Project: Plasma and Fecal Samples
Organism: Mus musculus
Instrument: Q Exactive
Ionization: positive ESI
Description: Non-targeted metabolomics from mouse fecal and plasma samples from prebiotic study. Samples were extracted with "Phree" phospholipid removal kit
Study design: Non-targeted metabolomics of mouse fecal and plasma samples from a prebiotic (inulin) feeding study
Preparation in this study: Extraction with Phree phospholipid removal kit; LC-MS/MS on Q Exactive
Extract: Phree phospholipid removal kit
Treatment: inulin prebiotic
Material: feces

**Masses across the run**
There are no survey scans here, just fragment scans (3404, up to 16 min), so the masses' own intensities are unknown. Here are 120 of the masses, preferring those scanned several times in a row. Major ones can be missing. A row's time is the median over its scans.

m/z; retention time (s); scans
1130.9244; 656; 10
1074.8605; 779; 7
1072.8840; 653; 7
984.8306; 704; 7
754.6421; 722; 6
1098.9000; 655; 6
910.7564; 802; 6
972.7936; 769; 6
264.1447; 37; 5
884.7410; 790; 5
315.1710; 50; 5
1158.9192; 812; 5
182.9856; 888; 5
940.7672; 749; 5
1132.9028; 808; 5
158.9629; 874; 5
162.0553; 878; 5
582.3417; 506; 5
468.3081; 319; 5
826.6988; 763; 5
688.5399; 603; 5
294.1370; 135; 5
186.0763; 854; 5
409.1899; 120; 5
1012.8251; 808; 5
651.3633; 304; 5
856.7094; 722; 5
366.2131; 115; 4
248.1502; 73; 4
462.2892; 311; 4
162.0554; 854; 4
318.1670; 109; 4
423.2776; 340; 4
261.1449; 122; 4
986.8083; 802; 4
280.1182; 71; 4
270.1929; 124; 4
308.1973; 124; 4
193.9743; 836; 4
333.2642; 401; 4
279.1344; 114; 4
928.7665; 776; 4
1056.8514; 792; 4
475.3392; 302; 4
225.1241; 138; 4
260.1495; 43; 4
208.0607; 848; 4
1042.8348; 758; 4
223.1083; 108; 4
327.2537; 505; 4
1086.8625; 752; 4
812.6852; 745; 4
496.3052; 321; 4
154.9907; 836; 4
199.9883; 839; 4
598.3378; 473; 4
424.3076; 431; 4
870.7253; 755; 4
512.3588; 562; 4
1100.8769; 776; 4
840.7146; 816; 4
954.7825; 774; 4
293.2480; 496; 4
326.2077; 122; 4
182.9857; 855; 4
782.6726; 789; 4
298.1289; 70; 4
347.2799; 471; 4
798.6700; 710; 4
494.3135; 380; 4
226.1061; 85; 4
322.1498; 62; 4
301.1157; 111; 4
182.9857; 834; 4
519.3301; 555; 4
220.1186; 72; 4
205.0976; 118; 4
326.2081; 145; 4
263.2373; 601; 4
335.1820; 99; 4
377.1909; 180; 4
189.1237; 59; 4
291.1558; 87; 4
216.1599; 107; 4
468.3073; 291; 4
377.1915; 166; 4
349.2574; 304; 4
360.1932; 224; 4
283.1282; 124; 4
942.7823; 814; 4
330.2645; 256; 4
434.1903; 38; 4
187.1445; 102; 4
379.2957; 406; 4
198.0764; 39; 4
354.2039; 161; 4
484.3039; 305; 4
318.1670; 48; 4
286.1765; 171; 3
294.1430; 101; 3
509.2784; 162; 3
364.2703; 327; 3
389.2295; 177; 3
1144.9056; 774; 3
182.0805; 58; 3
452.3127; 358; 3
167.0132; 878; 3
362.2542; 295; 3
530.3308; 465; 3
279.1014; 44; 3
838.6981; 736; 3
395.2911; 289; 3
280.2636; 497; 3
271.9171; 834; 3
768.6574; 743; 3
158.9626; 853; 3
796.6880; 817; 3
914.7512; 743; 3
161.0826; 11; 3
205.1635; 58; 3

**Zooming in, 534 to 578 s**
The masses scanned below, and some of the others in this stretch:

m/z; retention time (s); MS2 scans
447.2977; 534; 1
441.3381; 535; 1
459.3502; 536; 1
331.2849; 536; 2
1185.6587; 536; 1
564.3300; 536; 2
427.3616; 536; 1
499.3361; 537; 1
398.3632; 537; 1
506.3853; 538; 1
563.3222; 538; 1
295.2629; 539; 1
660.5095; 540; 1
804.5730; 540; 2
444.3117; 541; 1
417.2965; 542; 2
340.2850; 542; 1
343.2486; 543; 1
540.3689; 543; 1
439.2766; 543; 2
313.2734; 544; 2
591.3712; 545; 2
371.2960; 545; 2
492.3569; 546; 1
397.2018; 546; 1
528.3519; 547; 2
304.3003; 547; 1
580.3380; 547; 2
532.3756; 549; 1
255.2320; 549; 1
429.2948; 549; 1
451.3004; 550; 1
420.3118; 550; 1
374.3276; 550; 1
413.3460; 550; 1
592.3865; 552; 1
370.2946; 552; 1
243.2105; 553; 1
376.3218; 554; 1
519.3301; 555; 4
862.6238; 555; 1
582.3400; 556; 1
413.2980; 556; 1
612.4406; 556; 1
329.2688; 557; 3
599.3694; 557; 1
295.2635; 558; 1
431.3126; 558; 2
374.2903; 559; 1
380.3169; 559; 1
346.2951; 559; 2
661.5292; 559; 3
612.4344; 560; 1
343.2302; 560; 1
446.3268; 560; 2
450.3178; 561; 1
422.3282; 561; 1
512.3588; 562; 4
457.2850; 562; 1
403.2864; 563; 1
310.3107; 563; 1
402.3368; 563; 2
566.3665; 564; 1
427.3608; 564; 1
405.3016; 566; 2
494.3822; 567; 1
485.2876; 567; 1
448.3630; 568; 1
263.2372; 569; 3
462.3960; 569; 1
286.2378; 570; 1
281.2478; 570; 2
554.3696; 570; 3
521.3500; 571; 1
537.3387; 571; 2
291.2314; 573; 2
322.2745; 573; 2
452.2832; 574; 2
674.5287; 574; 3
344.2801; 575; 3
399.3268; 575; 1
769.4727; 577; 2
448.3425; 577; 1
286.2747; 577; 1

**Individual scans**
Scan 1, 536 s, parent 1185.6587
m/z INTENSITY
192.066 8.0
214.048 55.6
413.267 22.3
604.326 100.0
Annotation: Composition C68H94N2NaO14+; not identified further. Another ion of the same compound would help confirm this. Some main peaks are unassigned, so the spectrum may be mixed.

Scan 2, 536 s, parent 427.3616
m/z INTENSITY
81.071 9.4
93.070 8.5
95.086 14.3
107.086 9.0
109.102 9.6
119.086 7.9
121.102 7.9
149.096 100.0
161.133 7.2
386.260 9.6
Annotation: Low-mass fragments fit 161.133 C12H17+, 121.102 C9H13+, 119.086 C9H11+, 109.102 C8H13+, 107.086 C8H11+, 95.086 C7H11+, 93.070 C7H9+, 81.071 C6H9+. Candidate ion formulas, none certain: C26H51O2S+, score 0.13.

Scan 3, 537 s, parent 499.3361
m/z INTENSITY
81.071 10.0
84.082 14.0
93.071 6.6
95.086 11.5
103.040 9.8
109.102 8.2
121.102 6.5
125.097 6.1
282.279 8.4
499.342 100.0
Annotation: Low-mass fragments fit 125.097 C8H13O+, 121.102 C9H13+, 109.102 C8H13+, 103.040 C4H7O3+, 95.086 C7H11+, 93.071 C7H9+, 84.082 C5H10N+, 81.071 C6H9+. Possible markers: 84.082 (lysine or pipecolate immonium).

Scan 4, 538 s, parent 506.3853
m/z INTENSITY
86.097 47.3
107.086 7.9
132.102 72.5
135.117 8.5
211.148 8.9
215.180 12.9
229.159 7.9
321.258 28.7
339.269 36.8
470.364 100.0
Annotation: [M+H]+ of C30H51NO5; probably leucinodeoxycholic acid, CC(C)CC(NC(=O)CCC(C)C1CCC2C3CCC4CC(O)CCC4(C)C3CC(O)C12C)C(=O)O or a near isomer. Confidence 0.74. Class: Steroids and steroid derivatives.
Peak formulas, by exact mass:
  m/z 470.364 C30H48NO3+ (loss of 2 H2O)
  m/z 229.159 C16H21O+
  m/z 215.180 C16H23+
  m/z 211.148 C16H19+
  m/z 135.117 C10H15+
  m/z 132.102 C6H14NO2+
  m/z 107.086 C8H11+
  m/z 86.097 C5H12N+

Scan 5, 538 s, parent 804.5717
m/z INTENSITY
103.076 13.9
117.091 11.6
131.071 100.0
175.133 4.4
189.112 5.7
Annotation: Ion C39H82NO15+, likely [M+NH4]+ of C39H78O15; structure open. Confidence 0.77.
Structure candidates for C39H78O15 [M+NH4]+, most likely first:
  0.07 CC(O)COC(C)COC(C)COC(C)COC(C)COC(C)COC(C)COC(C)COC(C)COC(C)COC(C)COC(C)COC(C)C(=O)O (in silico)
  0.06 CC(O)COC(C)COC(C)COC(C)COC(C)COC(C)COC(C)COC(C)COC(C)COC(C)COC(C)COC(C)COCCC(=O)O
  0.87 other
Peak formulas, by exact mass:
  m/z 189.112 C9H17O4+
  m/z 175.133 C9H19O3+
  m/z 131.071 C6H11O3+
  m/z 117.091 C6H13O2+
  m/z 103.076 C5H11O2+

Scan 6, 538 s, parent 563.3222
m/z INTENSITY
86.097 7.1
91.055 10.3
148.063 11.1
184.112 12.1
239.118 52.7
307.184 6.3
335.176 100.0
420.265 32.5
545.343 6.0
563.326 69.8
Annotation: Low-mass fragments fit 91.055 C7H7+, 86.097 C5H12N+.

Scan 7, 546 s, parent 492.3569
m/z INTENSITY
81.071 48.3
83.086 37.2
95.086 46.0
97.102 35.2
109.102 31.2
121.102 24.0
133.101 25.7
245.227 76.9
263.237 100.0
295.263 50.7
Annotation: Low-mass fragments fit 133.101 C10H13+, 121.102 C9H13+, 109.102 C8H13+, 97.102 C7H13+, 95.086 C7H11+, 83.086 C6H11+, 81.071 C6H9+.

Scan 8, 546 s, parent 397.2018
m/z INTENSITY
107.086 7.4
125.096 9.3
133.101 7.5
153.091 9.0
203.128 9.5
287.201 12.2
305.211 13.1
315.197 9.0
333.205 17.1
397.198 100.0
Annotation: Candidate ion formulas, none certain: C24H29O5+, score 0.80. If C24H29O5+: peaks explained: 315.197 C20H27O3+, 203.128 C10H19O4+, 153.091 C9H13O2+, 133.101 C10H13+, 125.096 C8H13O+, 107.086 C8H11+.

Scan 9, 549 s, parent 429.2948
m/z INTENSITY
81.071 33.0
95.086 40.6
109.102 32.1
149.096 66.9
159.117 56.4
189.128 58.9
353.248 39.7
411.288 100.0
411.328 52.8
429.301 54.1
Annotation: Candidate ion formulas, none certain: C22H41N2O6+, score 0.56. Top candidate: [M+H]+ of C22H40N2O6. If C22H41N2O6+: fragments: 411.288 C22H39N2O5+, 189.128 C13H17O+, 159.117 C12H15+, 149.096 C10H13O+, 109.102 C8H13+, 95.086 C7H11+, 81.071 C6H9+.

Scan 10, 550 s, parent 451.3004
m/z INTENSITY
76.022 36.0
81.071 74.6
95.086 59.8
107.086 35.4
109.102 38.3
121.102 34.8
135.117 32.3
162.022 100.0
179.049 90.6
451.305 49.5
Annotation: Ion C25H43N2O3S+, likely [M+H]+ of C25H42N2O3S; structure open. Confidence 0.75. Class: Carboxylic acids and derivatives.
Structure candidates for C25H42N2O3S [M+H]+, most likely first:
  0.47 S-[(2E,6E,10E)-geranylgeranyl]-cysteinylglycine, CC(C)=CCCC(C)=CCCC(C)=CCCC(C)=CCSCC(N)C(=O)NCC(=O)O
  0.53 other
Peak formulas, by exact mass:
  m/z 451.305 precursor
  m/z 162.022 C5H8NO3S+
  m/z 135.117 C10H15+
  m/z 121.102 C9H13+
  m/z 109.102 C8H13+
  m/z 107.086 C8H11+
  m/z 95.086 C7H11+
  m/z 81.071 C6H9+
  m/z 76.022 C2H6NS+

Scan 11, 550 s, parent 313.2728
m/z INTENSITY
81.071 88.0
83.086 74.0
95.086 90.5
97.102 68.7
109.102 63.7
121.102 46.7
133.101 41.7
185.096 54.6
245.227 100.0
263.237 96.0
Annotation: Probably FA 18:1;O methyl ester, C19H36O3, as [M+H]+. Confidence 0.75.
Peak formulas, by exact mass:
  m/z 263.237 C18H31O+
  m/z 245.227 C18H29+
  m/z 133.101 C10H13+
  m/z 121.102 C9H13+
  m/z 109.102 C8H13+
  m/z 97.102 C7H13+
  m/z 95.086 C7H11+
  m/z 83.086 C6H11+
  m/z 81.071 C6H9+

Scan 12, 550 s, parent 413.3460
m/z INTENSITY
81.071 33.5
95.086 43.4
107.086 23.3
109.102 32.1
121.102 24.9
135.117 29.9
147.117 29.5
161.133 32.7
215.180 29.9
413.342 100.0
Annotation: Low-mass fragments fit 161.133 C12H17+, 147.117 C11H15+, 135.117 C10H15+, 121.102 C9H13+, 109.102 C8H13+, 107.086 C8H11+, 95.086 C7H11+, 81.071 C6H9+.

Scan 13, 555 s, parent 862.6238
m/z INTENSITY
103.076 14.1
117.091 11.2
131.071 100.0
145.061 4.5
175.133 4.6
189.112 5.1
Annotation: Low-mass fragments fit 131.071 C6H11O3+, 117.091 C6H13O2+, 103.076 C5H11O2+.

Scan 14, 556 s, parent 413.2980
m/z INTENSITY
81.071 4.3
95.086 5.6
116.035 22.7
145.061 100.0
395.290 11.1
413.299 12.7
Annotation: Low-mass fragments fit 145.061 C5H9N2O3+, 116.035 C4H6NO3+, 95.086 C7H11+.

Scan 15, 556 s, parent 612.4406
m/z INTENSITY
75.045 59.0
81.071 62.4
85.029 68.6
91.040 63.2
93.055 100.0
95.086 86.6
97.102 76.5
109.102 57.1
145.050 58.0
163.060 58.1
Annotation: Low-mass fragments fit 109.102 C8H13+, 97.102 C7H13+, 95.086 C7H11+, 93.055 C3H9O3+, 91.040 C3H7O3+, 85.029 C4H5O2+, 81.071 C6H9+, 75.045 C3H7O2+. Candidate ion formulas, none certain: C34H63NO6P+, score 0.26.

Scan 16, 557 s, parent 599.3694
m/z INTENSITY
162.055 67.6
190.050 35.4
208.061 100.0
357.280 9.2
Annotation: Ion formula probably C34H51N2O7+. Confidence 0.64.
Peak formulas, by exact mass:
  m/z 357.280 C24H37O2+
  m/z 208.061 C10H10NO4+
  m/z 190.050 C10H8NO3+
  m/z 162.055 C9H8NO2+

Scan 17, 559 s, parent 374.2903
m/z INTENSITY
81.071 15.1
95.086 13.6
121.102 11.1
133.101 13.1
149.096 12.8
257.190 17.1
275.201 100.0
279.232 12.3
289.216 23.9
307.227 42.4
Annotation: Ion C20H40NO5+, likely [M+NH4]+ of C20H36O5; structure open. Confidence 0.78.
Peak formulas, by exact mass:
  m/z 307.227 C19H31O3+
  m/z 289.216 C19H29O2+
  m/z 279.232 C18H31O2+
  m/z 275.201 C18H27O2+
  m/z 257.190 C18H25O+
  m/z 149.096 C10H13O+
  m/z 133.101 C10H13+
  m/z 121.102 C9H13+
  m/z 95.086 C7H11+
  m/z 81.071 C6H9+

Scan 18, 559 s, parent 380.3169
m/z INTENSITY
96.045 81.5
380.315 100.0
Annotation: Composition C23H42NO3+; not identified further. Confidence 0.98.
Peak formulas, by exact mass:
  m/z 380.315 precursor
  m/z 96.045 C5H6NO+

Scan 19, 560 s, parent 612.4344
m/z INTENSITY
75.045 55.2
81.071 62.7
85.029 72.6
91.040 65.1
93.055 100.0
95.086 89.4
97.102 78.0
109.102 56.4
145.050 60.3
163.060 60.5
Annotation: Composition C30H62NO11+; not identified further. Confidence 0.92.
Peak formulas, by exact mass:
  m/z 163.060 C6H11O5+
  m/z 145.050 C6H9O4+
  m/z 109.102 C8H13+
  m/z 97.102 C7H13+
  m/z 95.086 C7H11+
  m/z 93.055 C3H9O3+
  m/z 91.040 C3H7O3+
  m/z 85.029 C4H5O2+
  m/z 81.071 C6H9+
  m/z 75.045 C3H7O2+

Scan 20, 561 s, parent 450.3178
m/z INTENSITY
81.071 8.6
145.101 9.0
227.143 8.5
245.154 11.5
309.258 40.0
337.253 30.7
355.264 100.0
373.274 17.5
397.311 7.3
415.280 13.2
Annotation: Neutral losses: H2O + NH3 to 415.280. Low-mass fragments fit 145.101 C11H13+, 81.071 C6H9+.

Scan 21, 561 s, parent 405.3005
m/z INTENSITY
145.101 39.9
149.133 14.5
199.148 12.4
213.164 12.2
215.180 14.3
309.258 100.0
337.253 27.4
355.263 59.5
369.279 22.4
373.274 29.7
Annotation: Level 2: methyl (3alpha)-3-hydroxy-12-oxocholan-24-oate | C25H40O4 | [M+H]+ | COC(=O)CCC(C)C1CCC2C3CCC4CC(O)CCC4(C)C3CC(=O)C12C. Belongs to Lipids and lipid-like molecules > Steroids and steroid derivatives.
Peak formulas, by exact mass:
  m/z 373.274 C24H37O3+ (loss of CH4O)
  m/z 369.279 C25H37O2+ (loss of 2 H2O)
  m/z 355.263 C24H35O2+
  m/z 337.253 C24H33O+
  m/z 309.258 C23H33+
  m/z 215.180 C16H23+
  m/z 213.164 C16H21+
  m/z 199.148 C15H19+
  m/z 149.133 C11H17+
  m/z 145.101 C11H13+

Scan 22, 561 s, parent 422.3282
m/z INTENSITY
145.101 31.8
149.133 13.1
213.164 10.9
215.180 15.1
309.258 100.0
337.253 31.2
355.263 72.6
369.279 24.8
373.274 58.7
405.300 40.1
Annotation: methyl (3alpha)-3-hydroxy-12-oxocholan-24-oate, COC(=O)CCC(C)C1CCC2C3CCC4CC(O)CCC4(C)C3CC(=O)C12C or a close isomer (C25H40O4, [M+NH4]+). Confidence 0.91. Class: Steroids and steroid derivatives.
Structure candidates for C25H40O4 [M+NH4]+, most likely first:
  0.36 methyl (3alpha)-3-hydroxy-12-oxocholan-24-oate, COC(=O)CCC(C)C1CCC2C3CCC4CC(O)CCC4(C)C3CC(=O)C12C
  0.09 COC1CCC2(C)C(CCC3C2CC(=O)C2(C)C(C(C)CCC(=O)O)CCC32)C1
  0.03 COC(=O)CCC(C)C1CCC2C3CCC4CCCCC4(C)C3C(O)C(=O)C12C
  0.52 other
Peak formulas, by exact mass:
  m/z 405.300 C25H41O4+ (loss of NH3)
  m/z 373.274 C24H37O3+
  m/z 369.279 C25H37O2+ (loss of 2 H2O + NH3)
  m/z 355.263 C24H35O2+
  m/z 337.253 C24H33O+
  m/z 309.258 C23H33+
  m/z 215.180 C16H23+
  m/z 213.164 C16H21+
  m/z 149.133 C11H17+
  m/z 145.101 C11H13+

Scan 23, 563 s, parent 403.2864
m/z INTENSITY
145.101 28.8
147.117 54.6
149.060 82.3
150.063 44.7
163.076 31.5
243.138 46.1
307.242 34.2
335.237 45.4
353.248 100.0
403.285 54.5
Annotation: Composition C25H39O4+; not identified further. Confidence 0.99. Class: Steroids and steroid derivatives.
Structure candidates, most likely first:
  0.23 COC(=O)CCC(C)C1CCC2C3CCC4CC(O)CCC4(C)C3=CC(=O)C12C as [M+H]+
  0.06 COC(=O)CCC(C)C1CCC2C3C(O)CC4CC(O)CCC4(C)C3CC(=O)C12C as [M+H-H2O]+
  0.71 other
Peak formulas, by exact mass:
  m/z 403.285 precursor
  m/z 353.248 C24H33O2+
  m/z 335.237 C24H31O+
  m/z 307.242 C23H31+
  m/z 243.138 C16H19O2+
  m/z 163.076 C10H11O2+
  m/z 149.060 C9H9O2+
  m/z 147.117 C11H15+
  m/z 145.101 C11H13+

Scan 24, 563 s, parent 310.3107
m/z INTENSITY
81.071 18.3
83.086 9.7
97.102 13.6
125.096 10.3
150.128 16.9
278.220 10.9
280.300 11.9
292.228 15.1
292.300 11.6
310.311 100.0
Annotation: Composition C20H40NO+; not identified further. Confidence 0.98.
Peak formulas, by exact mass:
  m/z 310.311 precursor
  m/z 292.300 C20H38N+ (loss of H2O)
  m/z 280.300 C19H38N+ (loss of CH2O)
  m/z 150.128 C10H16N+
  m/z 125.096 C8H13O+
  m/z 97.102 C7H13+
  m/z 83.086 C6H11+
  m/z 81.071 C6H9+

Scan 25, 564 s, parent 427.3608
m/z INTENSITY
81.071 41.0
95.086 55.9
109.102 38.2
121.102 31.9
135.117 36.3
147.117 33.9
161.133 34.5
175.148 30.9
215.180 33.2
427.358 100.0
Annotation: Composition C29H47O2+; not identified further. Confidence 0.99. Class: Steroids and steroid derivatives.
Peak formulas, by exact mass:
  m/z 427.358 precursor
  m/z 215.180 C16H23+
  m/z 175.148 C13H19+
  m/z 161.133 C12H17+
  m/z 147.117 C11H15+
  m/z 135.117 C10H15+
  m/z 121.102 C9H13+
  m/z 109.102 C8H13+
  m/z 95.086 C7H11+
  m/z 81.071 C6H9+

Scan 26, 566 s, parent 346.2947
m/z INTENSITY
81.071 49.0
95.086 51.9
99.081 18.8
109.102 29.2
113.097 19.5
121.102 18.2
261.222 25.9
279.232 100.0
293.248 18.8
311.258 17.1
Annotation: Ion C19H40NO4+, likely [M+NH4]+ of C19H36O4; structure open. Confidence 0.98.
Peak formulas, by exact mass:
  m/z 311.258 C19H35O3+ (loss of H2O + NH3)
  m/z 293.248 C19H33O2+ (loss of 2 H2O + NH3)
  m/z 279.232 C18H31O2+
  m/z 261.222 C18H29O+
  m/z 121.102 C9H13+
  m/z 113.097 C7H13O+
  m/z 109.102 C8H13+
  m/z 99.081 C6H11O+
  m/z 95.086 C7H11+
  m/z 81.071 C6H9+

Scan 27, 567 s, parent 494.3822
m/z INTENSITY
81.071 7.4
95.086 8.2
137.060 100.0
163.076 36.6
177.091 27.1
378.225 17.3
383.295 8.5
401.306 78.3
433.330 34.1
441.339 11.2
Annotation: Ion formula probably C29H52NO5+. Confidence 0.50.
Peak formulas, by exact mass:
  m/z 441.339 C29H45O3+ (loss of 2 H2O + NH3)
  m/z 433.330 C27H45O4+ (loss of C2H7NO)
  m/z 401.306 C26H41O3+
  m/z 383.295 C26H39O2+
  m/z 177.091 C11H13O2+
  m/z 163.076 C10H11O2+
  m/z 137.060 C8H9O2+
  m/z 95.086 C7H11+
  m/z 81.071 C6H9+

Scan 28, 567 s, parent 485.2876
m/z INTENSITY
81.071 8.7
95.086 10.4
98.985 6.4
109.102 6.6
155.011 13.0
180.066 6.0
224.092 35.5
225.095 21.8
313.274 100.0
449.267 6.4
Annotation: A weak lead: LPG 16:0, C22H45O9P, [M+H]+. Confidence 0.66.
Peak formulas, by exact mass:
  m/z 449.267 C22H42O7P+ (loss of 2 H2O)
  m/z 313.274 C19H37O3+
  m/z 155.011 C3H8O5P+
  m/z 109.102 C8H13+
  m/z 98.985 H4O4P+
  m/z 95.086 C7H11+
  m/z 81.071 C6H9+

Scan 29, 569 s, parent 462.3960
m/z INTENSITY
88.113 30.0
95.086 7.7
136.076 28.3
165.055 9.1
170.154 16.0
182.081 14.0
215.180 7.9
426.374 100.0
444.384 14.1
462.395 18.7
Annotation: Ion C29H52NO3+, likely [M+H]+ of C29H51NO3; structure open. Confidence 0.97. Class: Steroids and steroid derivatives.
Peak formulas, by exact mass:
  m/z 462.395 precursor
  m/z 444.384 C29H50NO2+ (loss of H2O)
  m/z 426.374 C29H48NO+ (loss of 2 H2O)
  m/z 215.180 C16H23+
  m/z 182.081 C9H12NO3+
  m/z 170.154 C10H20NO+
  m/z 165.055 C9H9O3+
  m/z 136.076 C8H10NO+
  m/z 95.086 C7H11+
  m/z 88.113 C5H14N+

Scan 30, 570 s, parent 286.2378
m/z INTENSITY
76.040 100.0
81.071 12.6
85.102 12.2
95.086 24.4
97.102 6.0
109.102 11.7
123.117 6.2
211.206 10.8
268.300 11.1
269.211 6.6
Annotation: C16H31NO3, [M+H]+: Gly-C14:0 or an isomer (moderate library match). CCCCCCCCCCCCCC(=O)NCC(=O)O The spectrum does not place double bonds or branches. Belongs to Carboxylic acids and derivatives.
Peak formulas, by exact mass:
  m/z 211.206 C14H27O+ (loss of C2H5NO2)
  m/z 123.117 C9H15+
  m/z 109.102 C8H13+
  m/z 97.102 C7H13+
  m/z 95.086 C7H11+
  m/z 85.102 C6H13+
  m/z 81.071 C6H9+
  m/z 76.040 C2H6NO2+

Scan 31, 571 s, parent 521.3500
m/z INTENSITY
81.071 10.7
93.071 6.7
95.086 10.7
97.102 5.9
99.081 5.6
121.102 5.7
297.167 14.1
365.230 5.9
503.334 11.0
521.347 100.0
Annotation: Low-mass fragments fit 121.102 C9H13+, 99.081 C6H11O+, 97.102 C7H13+, 95.086 C7H11+, 93.071 C7H9+, 81.071 C6H9+.

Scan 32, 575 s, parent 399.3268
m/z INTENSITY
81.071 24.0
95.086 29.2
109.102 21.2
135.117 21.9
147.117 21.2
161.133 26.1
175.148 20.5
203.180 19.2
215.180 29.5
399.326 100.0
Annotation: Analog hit: ChenoDeoxyCholic acid | CC(CCC(=O)O)C1CCC2C3C(O)CC4CC(O)CCC4(C)C3CCC12C | [M+H-2H2O]+ | delta +42.0470 | +C3H6. Ion formula C27H43O2+.
Peak formulas, by exact mass:
  m/z 399.326 precursor
  m/z 215.180 C16H23+
  m/z 203.180 C15H23+
  m/z 175.148 C13H19+
  m/z 161.133 C12H17+
  m/z 147.117 C11H15+
  m/z 135.117 C10H15+
  m/z 109.102 C8H13+
  m/z 95.086 C7H11+
  m/z 81.071 C6H9+

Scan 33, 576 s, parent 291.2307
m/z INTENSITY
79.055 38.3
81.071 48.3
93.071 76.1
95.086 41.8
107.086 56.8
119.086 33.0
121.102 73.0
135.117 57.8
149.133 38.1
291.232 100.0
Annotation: Composition C19H31O2+; not identified further. Confidence 1.00. Class: Fatty Acyls. Possibly formed in the source.
Peak formulas, by exact mass:
  m/z 291.232 precursor
  m/z 149.133 C11H17+
  m/z 135.117 C10H15+
  m/z 121.102 C9H13+
  m/z 119.086 C9H11+
  m/z 107.086 C8H11+
  m/z 95.086 C7H11+
  m/z 93.071 C7H9+
  m/z 81.071 C6H9+
  m/z 79.055 C6H7+

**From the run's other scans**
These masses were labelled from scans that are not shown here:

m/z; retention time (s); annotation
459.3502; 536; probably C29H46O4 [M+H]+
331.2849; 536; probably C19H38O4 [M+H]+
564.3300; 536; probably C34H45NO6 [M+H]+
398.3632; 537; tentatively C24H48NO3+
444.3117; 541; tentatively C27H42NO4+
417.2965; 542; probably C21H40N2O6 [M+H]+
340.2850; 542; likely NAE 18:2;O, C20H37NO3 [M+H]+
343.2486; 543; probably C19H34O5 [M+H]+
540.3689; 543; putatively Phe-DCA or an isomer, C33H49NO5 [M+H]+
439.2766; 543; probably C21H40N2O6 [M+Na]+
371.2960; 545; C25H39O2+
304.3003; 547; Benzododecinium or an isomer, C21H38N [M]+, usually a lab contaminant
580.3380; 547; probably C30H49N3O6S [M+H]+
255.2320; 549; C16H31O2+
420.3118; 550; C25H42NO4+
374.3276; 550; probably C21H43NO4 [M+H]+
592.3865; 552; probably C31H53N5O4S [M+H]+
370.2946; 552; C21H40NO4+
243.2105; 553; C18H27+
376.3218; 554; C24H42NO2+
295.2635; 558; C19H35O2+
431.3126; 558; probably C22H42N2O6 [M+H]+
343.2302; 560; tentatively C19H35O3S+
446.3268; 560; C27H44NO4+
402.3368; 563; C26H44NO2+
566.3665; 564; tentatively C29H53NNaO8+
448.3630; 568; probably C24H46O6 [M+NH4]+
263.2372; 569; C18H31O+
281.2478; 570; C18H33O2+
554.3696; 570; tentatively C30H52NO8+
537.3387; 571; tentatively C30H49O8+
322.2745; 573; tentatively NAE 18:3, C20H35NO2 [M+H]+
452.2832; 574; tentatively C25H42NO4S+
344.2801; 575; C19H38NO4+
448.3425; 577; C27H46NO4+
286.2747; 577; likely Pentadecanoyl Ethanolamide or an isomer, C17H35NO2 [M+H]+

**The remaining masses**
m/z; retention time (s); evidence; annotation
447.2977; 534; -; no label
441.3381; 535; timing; probably [M+H-H2O]+ of the molecule that gives 459.3502 (C29H46O4)
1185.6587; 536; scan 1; probably C68H94N2NaO14+ (the spectrum may be mixed)
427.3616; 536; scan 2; no label
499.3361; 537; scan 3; no label
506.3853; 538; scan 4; likely leucinodeoxycholic acid or an isomer, C30H51NO5 [M+H]+
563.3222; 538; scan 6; no label
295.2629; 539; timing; probably [M+H-2H2O]+ of the molecule that gives 331.2849 (C19H38O4)
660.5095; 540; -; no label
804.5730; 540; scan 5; probably C39H78O15 [M+NH4]+
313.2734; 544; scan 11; likely FA 18:1;O methyl ester, C19H36O3 [M+H]+
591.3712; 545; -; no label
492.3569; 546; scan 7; no label
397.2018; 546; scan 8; no label
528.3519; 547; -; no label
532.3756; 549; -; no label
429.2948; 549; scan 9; no label
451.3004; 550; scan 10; probably C25H42N2O3S [M+H]+
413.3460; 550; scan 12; no label
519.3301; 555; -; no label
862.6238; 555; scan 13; no label
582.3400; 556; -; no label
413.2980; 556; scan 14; no label
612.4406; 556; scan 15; no label
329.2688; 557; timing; probably [M+H]+ of the molecule that gives 346.2951 (C19H36O4)
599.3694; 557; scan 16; tentatively C34H51N2O7+
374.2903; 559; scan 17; probably C20H36O5 [M+NH4]+
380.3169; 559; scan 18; C23H42NO3+
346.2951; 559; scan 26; probably C19H36O4 [M+NH4]+
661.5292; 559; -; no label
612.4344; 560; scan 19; C30H62NO11+
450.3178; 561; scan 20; no label
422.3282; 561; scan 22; methyl (3alpha)-3-hydroxy-12-oxocholan-24-oate or an isomer, C25H40O4 [M+NH4]+
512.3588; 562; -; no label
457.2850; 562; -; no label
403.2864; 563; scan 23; C25H39O4+
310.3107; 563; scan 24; C20H40NO+
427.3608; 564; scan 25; C29H47O2+
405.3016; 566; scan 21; putatively methyl (3alpha)-3-hydroxy-12-oxocholan-24-oate, C25H40O4 [M+H]+
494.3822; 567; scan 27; tentatively C29H52NO5+
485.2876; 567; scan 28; tentatively LPG 16:0, C22H45O9P [M+H]+
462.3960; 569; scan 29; probably C29H51NO3 [M+H]+
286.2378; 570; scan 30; tentatively Gly-C14:0 or an isomer, C16H31NO3 [M+H]+
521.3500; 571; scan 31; no label
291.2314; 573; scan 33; C19H31O2+
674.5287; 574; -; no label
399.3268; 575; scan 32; C27H43O2+
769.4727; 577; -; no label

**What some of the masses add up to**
- At 536 s, 2 masses probably come from one molecule, C29H46O4: 459.3502 [M+H]+ and 441.3381 [M+H-H2O]+.
- At 536 s, 2 masses probably come from one molecule, C19H38O4: 331.2849 [M+H]+ and 295.2629 [M+H-2H2O]+.
- At 559 s, 2 masses probably come from one molecule, C19H36O4: 346.2951 [M+NH4]+ and 329.2688 [M+H]+.